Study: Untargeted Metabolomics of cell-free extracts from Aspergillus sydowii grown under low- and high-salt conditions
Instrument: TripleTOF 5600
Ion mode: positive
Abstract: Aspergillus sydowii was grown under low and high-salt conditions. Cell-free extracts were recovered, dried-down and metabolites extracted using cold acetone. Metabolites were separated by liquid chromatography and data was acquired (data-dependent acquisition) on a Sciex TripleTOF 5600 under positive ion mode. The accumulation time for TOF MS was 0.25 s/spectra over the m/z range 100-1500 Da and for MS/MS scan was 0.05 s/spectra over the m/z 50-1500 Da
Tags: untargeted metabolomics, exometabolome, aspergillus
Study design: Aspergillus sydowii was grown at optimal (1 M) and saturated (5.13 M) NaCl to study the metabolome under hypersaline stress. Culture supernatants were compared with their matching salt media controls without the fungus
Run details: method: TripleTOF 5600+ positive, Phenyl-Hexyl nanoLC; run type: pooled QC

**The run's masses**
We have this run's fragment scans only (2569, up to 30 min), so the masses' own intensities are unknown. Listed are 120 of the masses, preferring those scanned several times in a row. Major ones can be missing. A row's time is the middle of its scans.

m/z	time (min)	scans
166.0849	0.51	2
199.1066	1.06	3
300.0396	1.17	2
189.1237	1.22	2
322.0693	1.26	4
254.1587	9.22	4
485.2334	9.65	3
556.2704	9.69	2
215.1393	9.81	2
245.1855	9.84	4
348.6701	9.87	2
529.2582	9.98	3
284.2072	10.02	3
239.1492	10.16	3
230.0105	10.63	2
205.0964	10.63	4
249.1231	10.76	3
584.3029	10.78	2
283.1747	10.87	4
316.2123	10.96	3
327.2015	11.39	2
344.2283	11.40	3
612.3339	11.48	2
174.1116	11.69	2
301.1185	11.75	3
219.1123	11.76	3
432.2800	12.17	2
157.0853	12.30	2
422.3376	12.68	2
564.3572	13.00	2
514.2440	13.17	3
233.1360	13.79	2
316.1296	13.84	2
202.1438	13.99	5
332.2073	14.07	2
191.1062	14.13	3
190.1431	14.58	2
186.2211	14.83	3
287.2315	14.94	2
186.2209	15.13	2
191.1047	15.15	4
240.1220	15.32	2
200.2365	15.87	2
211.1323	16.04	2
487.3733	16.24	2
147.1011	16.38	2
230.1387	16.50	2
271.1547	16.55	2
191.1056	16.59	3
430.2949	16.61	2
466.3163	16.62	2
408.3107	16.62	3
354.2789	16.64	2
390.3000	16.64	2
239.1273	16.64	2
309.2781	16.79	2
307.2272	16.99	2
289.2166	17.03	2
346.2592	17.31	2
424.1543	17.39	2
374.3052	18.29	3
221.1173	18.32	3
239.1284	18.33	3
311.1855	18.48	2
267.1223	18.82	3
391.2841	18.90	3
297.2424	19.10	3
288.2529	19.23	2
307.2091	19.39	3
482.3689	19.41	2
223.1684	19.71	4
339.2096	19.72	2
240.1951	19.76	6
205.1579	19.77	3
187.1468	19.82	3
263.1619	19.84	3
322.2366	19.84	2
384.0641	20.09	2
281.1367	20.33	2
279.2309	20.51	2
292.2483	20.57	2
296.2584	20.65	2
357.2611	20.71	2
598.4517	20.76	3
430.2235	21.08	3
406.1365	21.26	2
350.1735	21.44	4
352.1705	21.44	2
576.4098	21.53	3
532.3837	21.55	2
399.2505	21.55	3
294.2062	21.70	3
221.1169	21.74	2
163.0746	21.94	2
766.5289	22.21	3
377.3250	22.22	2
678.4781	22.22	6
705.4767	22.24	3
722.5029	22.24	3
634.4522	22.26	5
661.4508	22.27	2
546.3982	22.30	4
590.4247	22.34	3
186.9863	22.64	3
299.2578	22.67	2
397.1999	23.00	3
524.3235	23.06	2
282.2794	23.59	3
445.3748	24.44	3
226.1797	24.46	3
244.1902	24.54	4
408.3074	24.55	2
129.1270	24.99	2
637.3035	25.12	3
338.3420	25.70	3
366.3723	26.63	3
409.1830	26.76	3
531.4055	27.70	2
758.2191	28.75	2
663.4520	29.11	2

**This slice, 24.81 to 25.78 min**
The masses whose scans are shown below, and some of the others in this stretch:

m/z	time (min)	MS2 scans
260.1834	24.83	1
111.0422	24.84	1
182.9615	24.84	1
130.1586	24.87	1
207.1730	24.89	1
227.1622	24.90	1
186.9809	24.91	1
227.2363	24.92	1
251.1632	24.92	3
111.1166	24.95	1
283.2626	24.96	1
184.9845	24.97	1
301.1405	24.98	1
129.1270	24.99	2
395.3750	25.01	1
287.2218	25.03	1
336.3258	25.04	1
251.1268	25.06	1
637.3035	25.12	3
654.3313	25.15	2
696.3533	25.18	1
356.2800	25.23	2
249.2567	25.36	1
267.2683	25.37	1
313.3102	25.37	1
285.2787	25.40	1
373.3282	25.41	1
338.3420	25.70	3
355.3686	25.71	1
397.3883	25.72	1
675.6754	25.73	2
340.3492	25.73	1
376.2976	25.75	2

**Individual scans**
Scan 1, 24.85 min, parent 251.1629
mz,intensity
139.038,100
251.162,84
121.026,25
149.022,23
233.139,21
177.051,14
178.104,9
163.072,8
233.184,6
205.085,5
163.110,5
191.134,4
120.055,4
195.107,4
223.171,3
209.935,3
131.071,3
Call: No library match. Candidate ion formulas, none certain: C15H23O3+, score 0.09.

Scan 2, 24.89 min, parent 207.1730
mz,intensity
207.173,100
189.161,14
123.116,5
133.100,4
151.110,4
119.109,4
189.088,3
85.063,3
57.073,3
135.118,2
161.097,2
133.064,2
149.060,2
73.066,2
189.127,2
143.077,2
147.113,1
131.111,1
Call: Assigned product ions: 135.118 C10H15+, 123.116 C9H15+. Tentative composition C14H23O+.

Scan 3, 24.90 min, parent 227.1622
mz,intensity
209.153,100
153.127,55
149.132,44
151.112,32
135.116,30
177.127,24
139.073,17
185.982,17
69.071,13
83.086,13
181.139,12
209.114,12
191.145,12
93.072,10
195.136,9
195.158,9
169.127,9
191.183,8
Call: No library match. Candidate ion formulas, none certain: C13H23O3+, score 0.90. Assuming C13H23O3+: fragment formulas: 209.153 C13H21O2+, 177.127 C12H17O+, 153.127 C10H17O+, 151.112 C10H15O+, 149.132 C11H17+, 135.116 C10H15+. Precursor loses H2O to 209.153.

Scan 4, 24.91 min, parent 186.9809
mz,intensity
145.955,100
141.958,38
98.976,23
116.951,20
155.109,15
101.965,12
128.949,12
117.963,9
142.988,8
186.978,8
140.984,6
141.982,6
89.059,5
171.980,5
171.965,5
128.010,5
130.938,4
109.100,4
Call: Likely inorganic or metal-containing ion. Confidence 0.80.

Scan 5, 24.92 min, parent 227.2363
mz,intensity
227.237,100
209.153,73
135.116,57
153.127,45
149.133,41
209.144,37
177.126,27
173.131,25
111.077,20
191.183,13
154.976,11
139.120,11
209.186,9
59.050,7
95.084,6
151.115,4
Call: Tentative composition C15H31O+. This scan alone may not settle the call.

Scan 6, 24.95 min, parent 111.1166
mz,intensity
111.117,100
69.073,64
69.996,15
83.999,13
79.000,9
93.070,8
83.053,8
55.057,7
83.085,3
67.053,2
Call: Tentative composition C8H15+. Possibly formed in the source.

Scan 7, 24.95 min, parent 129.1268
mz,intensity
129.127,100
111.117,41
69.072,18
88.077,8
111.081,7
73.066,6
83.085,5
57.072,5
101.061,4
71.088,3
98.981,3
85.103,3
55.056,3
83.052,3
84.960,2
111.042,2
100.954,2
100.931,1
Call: Tentative composition C8H17O+. Confidence 0.88.

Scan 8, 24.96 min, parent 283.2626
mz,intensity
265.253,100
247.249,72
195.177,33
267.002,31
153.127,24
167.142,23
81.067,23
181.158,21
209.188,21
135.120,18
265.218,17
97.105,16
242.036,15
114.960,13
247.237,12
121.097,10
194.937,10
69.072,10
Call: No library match. Formula: undetermined. Precursor loses H2O to 265.253. By mass alone: 69.072 C5H9+.

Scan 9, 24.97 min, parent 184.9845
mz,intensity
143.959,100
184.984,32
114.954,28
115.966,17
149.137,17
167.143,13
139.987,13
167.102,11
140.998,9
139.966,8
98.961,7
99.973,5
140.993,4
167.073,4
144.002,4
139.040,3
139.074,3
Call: Likely inorganic or metal-containing ion. Confidence 0.80.

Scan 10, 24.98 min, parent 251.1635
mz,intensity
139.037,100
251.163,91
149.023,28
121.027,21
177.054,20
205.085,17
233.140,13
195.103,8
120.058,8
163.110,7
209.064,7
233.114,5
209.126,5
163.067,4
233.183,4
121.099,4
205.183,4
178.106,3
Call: Fragments: 195.103 C11H15O3+, 121.027 C7H5O2+. Likely formula C15H22O3 ([M+H]+, ion C15H23O3+). Some main peaks are unassigned, so the spectrum may be mixed.

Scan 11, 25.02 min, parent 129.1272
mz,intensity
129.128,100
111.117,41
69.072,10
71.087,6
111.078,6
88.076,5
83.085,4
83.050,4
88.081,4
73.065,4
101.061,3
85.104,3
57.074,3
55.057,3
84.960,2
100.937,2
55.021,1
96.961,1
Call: Tentative composition C8H17O+. This scan alone may not settle the call. Confidence 0.87.

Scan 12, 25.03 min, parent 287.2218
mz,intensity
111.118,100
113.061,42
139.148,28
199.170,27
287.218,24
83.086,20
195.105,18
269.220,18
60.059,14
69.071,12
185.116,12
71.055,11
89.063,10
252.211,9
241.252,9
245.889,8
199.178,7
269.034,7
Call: [M+H]+ of C16H30O4; best candidate, uncertain: 2,2,4-Trimethyl-1,3-pentadienol diisobutyrate, CC(C)C(=O)OCC(C)(C)C(OC(=O)C(C)C)C(C)C. Confidence 0.57.
Candidates for C16H30O4 [M+H]+, with the chance of each: 2,2,4-Trimethyl-1,3-pentadienol diisobutyrate, CC(C)C(=O)OCC(C)(C)C(OC(=O)C(C)C)C(C)C: 0.57 | 2,4,4-trimethylpentane-1,3-diyl bis(2-methylpropanoate), CC(C)C(=O)OCC(C)C(OC(=O)C(C)C)C(C)(C)C: 0.03 | not listed: 0.40

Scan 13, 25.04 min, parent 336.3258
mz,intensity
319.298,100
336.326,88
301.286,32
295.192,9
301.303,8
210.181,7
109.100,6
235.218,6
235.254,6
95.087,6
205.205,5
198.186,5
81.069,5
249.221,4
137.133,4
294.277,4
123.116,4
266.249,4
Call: Tentative composition C22H42NO+. This scan alone may not settle the call. Confidence 0.82.

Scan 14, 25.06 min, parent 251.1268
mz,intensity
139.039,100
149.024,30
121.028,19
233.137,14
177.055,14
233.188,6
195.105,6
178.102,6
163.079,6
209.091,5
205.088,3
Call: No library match. Candidate ion formulas, none certain: C14H19O4+, score 0.91. Top candidate: [M+H]+ of C14H18O4. Assuming C14H19O4+: fragment formulas: 177.055 C10H9O3+, 149.024 C8H5O3+, 139.039 C7H7O3+, 121.028 C7H5O2+.

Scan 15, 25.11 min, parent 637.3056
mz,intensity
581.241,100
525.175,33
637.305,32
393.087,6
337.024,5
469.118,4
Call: Tentative composition C33H51O8P2+. This ion alone may not settle the call. Confidence 0.76.

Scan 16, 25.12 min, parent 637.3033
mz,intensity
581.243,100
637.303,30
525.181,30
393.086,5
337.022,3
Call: Tentative composition C33H51O8P2+. This ion alone may not settle the call. Confidence 0.76.

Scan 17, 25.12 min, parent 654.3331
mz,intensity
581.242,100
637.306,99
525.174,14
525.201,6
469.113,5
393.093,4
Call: Fragments: 637.306 C33H51O8P2+, 581.242 C29H43O8P2+. [M+NH4]+ of C33H50O8P2; best candidate, uncertain: CC(C)(C)c1ccc(OP2(=O)OCC3(CO2)COP(=O)(Oc2ccc(C(C)(C)C)cc2C(C)(C)C)OC3)c(C(C)(C)C)c1. Confidence 0.62.
Candidates for C33H50O8P2 [M+NH4]+, with the chance of each: CC(C)(C)c1ccc(OP2(=O)OCC3(CO2)COP(=O)(Oc2ccc(C(C)(C)C)cc2C(C)(C)C)OC3)c(C(C)(C)C)c1: 0.62 | not listed: 0.38

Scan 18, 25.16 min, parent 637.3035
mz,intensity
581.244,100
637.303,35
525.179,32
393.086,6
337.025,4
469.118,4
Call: Comes out with scan 17, and the two masses fit one molecule, C33H50O8P2, as [M+NH4]+ there and [M+H]+ here. That would make the ion C33H51O8P2+.

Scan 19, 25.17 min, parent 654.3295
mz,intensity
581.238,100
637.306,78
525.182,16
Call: Assigned ions: 637.306 C33H51O8P2+, 525.182 C25H35O8P2+. Tentative composition C33H54NO8P2+.

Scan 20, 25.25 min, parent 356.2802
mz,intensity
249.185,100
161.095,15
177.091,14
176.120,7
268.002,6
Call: Peaks explained: 177.091 C11H13O2+, 161.095 C11H13O+. Likely formula C20H34O4 ([M+NH4]+, ion C20H38NO4+). Some main peaks are unassigned, so the spectrum may be mixed.

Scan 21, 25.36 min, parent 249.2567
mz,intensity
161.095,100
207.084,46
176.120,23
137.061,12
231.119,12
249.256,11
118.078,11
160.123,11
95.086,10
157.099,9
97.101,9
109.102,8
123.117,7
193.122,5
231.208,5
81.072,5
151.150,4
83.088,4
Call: Tentative composition C18H33+. This ion alone may not settle the call.

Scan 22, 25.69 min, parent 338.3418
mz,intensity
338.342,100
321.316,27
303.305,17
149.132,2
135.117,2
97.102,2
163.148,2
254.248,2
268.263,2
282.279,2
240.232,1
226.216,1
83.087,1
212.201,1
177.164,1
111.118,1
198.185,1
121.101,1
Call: Fragments: 321.316 C22H41O+, 303.305 C22H39+. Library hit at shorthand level: FA 22:1 amide | C22H43NO | [M+H]+.

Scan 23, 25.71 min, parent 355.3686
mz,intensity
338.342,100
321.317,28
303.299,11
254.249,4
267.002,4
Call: Appears at about the same time as scan 22, and the two masses fit one molecule, C22H43NO, as [M+H]+ there and [M+NH4]+ here. A weak lead: FA 22:1 amide, C22H43NO, [M+NH4]+. This ion alone may not settle the call. Confidence 0.57.

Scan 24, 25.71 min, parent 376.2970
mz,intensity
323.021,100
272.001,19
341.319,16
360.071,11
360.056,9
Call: Comes out with scan 22, and the two masses fit one molecule, C22H43NO, as [M+H]+ there and [M+K]+ here. The ion is then C22H43KNO+.

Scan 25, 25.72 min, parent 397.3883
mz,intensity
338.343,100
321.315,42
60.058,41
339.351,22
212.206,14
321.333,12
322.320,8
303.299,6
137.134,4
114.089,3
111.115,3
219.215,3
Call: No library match. Candidate ion formulas, none certain: C23H49N4O+, score 0.48.

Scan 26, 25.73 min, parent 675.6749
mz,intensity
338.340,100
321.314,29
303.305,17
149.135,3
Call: Appears at about the same time as scan 22, and together they fit one molecule, C22H43NO, as [M+H]+ there and [2M+H]+ here. So this ion is probably C44H87N2O2+.

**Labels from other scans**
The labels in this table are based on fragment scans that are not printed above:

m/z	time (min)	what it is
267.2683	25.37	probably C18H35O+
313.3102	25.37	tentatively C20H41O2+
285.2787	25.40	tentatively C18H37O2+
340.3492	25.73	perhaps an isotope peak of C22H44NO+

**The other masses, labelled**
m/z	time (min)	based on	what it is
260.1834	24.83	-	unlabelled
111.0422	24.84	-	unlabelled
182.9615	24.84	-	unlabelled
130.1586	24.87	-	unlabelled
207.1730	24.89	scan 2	tentatively C14H23O+
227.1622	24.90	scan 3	unlabelled
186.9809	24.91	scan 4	probably an inorganic or metal-containing ion
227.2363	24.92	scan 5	tentatively C15H31O+
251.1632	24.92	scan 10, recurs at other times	probably C15H22O3 [M+H]+ (the spectrum may be mixed) (perhaps background, or a peak's tail)
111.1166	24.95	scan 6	tentatively C8H15+
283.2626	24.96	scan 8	unlabelled
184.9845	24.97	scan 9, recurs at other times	probably an inorganic or metal-containing ion (perhaps background, or a peak's tail)
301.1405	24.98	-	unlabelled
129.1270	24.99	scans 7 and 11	tentatively C8H17O+
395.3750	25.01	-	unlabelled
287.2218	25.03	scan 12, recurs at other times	tentatively 2,2,4-Trimethyl-1,3-pentadienol diisobutyrate, C16H30O4 [M+H]+, usually a lab contaminant (perhaps background, or a peak's tail)
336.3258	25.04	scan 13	tentatively C22H42NO+
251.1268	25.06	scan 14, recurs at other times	unlabelled (perhaps background, or a peak's tail)
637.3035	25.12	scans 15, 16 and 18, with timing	probably [M+H]+ of the molecule that gives 654.3313 (C33H50O8P2), usually a lab contaminant
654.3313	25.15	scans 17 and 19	tentatively CC(C)(C)c1ccc(OP2(=O)OCC3(CO2)COP(=O)(Oc2ccc(C(C)(C)C)cc2C(C)(C)C)OC3)c(C(C)(C)C)c1, C33H50O8P2 [M+NH4]+, usually a lab contaminant
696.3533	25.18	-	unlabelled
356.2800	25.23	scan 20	probably C20H34O4 [M+NH4]+ (the spectrum may be mixed)
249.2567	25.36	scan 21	tentatively C18H33+
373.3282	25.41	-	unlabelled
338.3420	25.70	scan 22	putatively FA 22:1 amide, C22H43NO [M+H]+, usually a lab contaminant
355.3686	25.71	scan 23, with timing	probably [M+NH4]+ of the molecule that gives 338.3420 (putatively FA 22:1 amide), usually a lab contaminant
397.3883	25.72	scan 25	unlabelled
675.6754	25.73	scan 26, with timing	probably [2M+H]+ of the molecule that gives 338.3420 (putatively FA 22:1 amide), usually a lab contaminant
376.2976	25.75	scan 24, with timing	probably [M+K]+ of the molecule that gives 338.3420 (putatively FA 22:1 amide), usually a lab contaminant

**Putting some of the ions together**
- At 25.15 min, 2 masses probably come from one molecule, tentatively CC(C)(C)c1ccc(OP2(=O)OCC3(CO2)COP(=O)(Oc2ccc(C(C)(C)C)cc2C(C)(C)C)OC3)c(C(C)(C)C)c1 (C33H50O8P2), usually a lab contaminant: 654.3313 [M+NH4]+ and 637.3035 [M+H]+.
- At 25.70 min, 4 masses probably come from one molecule, putatively FA 22:1 amide (C22H43NO), usually a lab contaminant: 338.3420 [M+H]+, 355.3686 [M+NH4]+, 376.2976 [M+K]+ and 675.6754 [2M+H]+.